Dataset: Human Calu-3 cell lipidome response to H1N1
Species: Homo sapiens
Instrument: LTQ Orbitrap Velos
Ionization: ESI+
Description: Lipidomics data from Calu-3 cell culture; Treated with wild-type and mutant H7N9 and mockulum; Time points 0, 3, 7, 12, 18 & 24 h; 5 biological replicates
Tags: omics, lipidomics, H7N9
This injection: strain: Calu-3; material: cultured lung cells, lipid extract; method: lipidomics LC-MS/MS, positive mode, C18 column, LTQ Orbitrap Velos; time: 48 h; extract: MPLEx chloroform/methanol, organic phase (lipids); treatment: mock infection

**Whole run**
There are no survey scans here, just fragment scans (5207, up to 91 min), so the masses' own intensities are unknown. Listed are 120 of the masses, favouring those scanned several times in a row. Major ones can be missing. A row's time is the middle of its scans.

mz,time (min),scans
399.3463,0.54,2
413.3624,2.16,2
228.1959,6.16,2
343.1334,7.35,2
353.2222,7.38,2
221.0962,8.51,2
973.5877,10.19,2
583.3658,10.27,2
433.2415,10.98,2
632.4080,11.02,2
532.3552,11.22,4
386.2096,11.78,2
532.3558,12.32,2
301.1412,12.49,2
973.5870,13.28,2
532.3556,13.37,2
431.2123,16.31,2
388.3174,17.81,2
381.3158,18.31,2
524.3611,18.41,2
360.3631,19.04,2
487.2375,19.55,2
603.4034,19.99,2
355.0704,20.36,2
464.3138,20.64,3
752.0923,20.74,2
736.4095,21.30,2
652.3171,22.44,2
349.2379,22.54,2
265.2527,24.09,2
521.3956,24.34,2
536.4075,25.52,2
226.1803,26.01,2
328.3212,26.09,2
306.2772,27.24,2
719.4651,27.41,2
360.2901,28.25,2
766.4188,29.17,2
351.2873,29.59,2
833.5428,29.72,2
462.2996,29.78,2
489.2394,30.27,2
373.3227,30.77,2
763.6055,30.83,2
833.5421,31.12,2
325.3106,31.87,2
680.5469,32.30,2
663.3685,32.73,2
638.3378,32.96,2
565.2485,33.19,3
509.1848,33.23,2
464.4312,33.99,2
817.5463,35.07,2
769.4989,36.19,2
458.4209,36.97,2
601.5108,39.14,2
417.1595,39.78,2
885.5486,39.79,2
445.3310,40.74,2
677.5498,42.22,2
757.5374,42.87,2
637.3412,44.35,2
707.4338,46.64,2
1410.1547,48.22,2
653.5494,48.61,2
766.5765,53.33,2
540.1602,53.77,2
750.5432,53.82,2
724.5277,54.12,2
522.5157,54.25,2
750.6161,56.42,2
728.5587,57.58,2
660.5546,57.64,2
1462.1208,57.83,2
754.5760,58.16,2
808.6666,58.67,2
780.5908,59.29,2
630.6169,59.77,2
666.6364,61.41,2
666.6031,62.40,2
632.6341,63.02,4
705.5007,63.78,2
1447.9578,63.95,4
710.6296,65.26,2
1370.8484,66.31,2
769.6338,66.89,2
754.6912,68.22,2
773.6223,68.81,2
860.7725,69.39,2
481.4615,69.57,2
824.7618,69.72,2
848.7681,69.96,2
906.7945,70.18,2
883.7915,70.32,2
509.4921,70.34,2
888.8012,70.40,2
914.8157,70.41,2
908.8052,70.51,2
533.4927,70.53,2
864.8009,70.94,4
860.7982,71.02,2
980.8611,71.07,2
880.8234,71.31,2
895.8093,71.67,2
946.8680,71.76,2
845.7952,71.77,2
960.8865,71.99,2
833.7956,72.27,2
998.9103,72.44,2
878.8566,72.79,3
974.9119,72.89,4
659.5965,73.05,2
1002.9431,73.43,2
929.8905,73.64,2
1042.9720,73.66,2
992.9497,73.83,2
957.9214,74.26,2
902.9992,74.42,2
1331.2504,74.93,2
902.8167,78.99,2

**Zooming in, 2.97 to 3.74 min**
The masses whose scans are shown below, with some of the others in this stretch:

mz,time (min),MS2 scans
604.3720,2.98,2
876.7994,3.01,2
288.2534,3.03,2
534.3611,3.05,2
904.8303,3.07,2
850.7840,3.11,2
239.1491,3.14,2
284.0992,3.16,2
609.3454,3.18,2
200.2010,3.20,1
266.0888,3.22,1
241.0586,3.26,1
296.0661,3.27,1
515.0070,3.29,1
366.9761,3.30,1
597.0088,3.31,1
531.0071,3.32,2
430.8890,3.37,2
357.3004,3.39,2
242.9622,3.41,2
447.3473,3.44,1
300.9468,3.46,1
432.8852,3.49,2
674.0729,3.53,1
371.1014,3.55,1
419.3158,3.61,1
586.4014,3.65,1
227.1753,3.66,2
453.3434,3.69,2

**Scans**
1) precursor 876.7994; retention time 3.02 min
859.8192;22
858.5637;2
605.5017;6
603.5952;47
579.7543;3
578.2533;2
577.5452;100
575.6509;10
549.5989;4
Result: Best ion formula, uncertain: C55H106NO6+. A better scan would help confirm this.

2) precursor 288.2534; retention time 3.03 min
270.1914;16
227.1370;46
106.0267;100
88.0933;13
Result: Ion formula C16H34NO3+; adduct and structure open. A better scan would help confirm this. Much of the strong signal is not assigned to this ion.

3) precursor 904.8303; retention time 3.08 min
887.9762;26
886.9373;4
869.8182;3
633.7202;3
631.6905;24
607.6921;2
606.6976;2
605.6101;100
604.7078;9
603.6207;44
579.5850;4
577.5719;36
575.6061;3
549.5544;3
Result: Best ion formula, uncertain: C57H110NO6+. A better scan would help confirm this.

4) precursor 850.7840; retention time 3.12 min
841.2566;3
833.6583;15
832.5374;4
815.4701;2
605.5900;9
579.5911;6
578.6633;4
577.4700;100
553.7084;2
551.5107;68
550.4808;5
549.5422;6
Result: Best ion formula, uncertain: C53H104NO6+. Much of the strong signal is not assigned to this ion.

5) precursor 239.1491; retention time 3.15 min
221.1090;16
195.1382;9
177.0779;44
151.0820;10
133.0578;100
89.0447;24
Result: Ion formula C10H23O6+; adduct and structure open. A better scan would help confirm this. Much of the strong signal is not assigned to this ion.

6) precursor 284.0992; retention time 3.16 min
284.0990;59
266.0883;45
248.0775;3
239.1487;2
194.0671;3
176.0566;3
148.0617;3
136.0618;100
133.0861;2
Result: Ion C10H14N5O5+, likely [M+H]+ of C10H13N5O5; structure open.

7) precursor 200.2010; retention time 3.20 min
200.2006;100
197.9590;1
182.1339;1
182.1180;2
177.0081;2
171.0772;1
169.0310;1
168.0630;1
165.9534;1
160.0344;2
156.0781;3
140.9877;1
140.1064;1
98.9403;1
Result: Best ion formula, uncertain: C12H26NO+.

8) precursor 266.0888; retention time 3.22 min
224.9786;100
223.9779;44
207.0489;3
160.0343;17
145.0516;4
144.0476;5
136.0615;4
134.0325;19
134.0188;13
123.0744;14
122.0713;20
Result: Ion formula C10H12N5O4+; adduct and structure open. Another ion of the same compound would help confirm this. Much of the strong signal is not assigned to this ion.

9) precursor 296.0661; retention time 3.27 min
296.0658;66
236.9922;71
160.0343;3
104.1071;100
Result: Precursor loses C3H9N to 236.9922. Fragments: 236.9922 C9H7ClNaO4+, 104.1071 C5H14NO+. Best ion formula, uncertain: C12H16ClNNaO4+.

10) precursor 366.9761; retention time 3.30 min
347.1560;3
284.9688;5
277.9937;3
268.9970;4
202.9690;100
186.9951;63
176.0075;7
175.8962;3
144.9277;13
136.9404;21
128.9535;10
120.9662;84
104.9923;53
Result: Reads as salt cluster ion (C6H12O10PNa4+).

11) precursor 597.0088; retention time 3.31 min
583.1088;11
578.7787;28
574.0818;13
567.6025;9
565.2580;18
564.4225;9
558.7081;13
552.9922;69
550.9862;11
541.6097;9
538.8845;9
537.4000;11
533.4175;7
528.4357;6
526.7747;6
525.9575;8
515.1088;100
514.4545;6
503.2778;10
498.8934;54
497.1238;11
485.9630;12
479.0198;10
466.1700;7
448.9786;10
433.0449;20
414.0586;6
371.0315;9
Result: Reads as salt cluster ion (C14H21O14Na8+). A better scan would help confirm this.

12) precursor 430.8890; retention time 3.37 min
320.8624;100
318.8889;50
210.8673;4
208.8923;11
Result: Likely inorganic or metal-containing ion. A better scan would help confirm this.

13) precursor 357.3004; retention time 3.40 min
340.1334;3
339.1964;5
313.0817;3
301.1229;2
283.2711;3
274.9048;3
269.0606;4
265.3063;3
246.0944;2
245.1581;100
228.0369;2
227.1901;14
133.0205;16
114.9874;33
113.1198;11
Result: Ion formula C21H41O4+; adduct and structure open. A better scan would help confirm this. Much of the strong signal is not assigned to this ion.

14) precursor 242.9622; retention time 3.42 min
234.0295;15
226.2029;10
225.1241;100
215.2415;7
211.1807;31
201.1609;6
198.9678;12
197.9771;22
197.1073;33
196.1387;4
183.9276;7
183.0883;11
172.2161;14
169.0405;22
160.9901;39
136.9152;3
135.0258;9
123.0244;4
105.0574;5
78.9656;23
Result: Likely inorganic or metal-containing ion. A better scan would help confirm this.

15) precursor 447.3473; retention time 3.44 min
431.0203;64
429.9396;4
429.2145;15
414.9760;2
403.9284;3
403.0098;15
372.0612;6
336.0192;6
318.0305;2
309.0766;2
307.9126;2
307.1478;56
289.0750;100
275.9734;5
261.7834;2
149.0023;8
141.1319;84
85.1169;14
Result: Best ion formula, uncertain: C28H47O4+. A better scan would help confirm this. Much of the strong signal is not assigned to this ion.

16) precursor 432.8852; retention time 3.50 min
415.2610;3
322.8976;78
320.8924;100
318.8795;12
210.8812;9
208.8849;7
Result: Likely inorganic or metal-containing ion. A better scan would help confirm this.

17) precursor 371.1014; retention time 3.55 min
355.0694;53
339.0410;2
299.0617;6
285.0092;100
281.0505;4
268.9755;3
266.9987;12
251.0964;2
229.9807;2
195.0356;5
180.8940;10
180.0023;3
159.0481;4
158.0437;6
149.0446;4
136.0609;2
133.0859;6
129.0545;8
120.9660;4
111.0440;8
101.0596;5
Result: Likely siloxane background ion. A better scan would help confirm this.

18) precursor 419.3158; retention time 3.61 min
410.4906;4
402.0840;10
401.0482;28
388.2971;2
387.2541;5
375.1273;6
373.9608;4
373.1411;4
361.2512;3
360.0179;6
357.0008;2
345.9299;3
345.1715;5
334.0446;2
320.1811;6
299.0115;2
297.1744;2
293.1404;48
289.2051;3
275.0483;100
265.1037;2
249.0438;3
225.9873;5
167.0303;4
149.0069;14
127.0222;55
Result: Best ion formula, uncertain: C26H43O4+. A better scan would help confirm this. Much of the strong signal is not assigned to this ion.

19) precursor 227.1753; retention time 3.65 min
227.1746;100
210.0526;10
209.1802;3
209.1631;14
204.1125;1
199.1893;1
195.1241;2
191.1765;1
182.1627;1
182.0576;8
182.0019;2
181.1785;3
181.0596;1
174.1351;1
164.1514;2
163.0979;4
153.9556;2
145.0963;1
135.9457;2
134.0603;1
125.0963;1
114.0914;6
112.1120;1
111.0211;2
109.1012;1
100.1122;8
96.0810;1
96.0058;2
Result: Best ion formula, uncertain: C12H23N2O2+.

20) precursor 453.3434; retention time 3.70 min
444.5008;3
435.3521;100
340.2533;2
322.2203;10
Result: Ion formula C24H45N4O4+; adduct and structure open. A better scan would help confirm this. Much of the strong signal is not assigned to this ion.

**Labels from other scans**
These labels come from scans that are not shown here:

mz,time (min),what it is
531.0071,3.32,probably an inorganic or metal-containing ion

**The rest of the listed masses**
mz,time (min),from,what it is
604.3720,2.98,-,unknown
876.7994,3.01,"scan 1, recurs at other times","tentatively C55H106NO6+ (perhaps background, or a peak's tail)"
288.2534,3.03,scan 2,probably C16H34NO3+ (the spectrum may be mixed)
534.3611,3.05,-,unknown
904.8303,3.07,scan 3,tentatively C57H110NO6+
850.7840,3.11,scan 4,tentatively C53H104NO6+ (the spectrum may be mixed)
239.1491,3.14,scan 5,probably C10H23O6+ (the spectrum may be mixed)
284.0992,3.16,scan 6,probably C10H13N5O5 [M+H]+
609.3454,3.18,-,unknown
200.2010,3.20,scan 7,tentatively C12H26NO+
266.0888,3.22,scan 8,probably C10H12N5O4+ (the spectrum may be mixed)
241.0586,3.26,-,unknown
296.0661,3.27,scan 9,tentatively C12H16ClNNaO4+
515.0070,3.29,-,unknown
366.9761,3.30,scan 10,probably a salt cluster ion
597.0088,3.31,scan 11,probably a salt cluster ion
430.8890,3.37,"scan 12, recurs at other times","probably an inorganic or metal-containing ion (perhaps background, or a peak's tail)"
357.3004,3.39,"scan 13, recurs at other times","probably C21H41O4+ (the spectrum may be mixed) (perhaps background, or a peak's tail)"
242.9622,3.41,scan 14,probably an inorganic or metal-containing ion
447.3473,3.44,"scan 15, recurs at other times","tentatively C28H47O4+ (the spectrum may be mixed) (perhaps background, or a peak's tail)"
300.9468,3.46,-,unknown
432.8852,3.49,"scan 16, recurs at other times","probably an inorganic or metal-containing ion (perhaps background, or a peak's tail)"
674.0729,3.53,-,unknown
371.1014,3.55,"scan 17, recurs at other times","probably a siloxane background ion (perhaps background, or a peak's tail)"
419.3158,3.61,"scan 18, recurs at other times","tentatively C26H43O4+ (the spectrum may be mixed) (perhaps background, or a peak's tail)"
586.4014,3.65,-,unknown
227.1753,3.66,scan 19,tentatively C12H23N2O2+
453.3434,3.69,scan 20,probably C24H45N4O4+ (the spectrum may be mixed)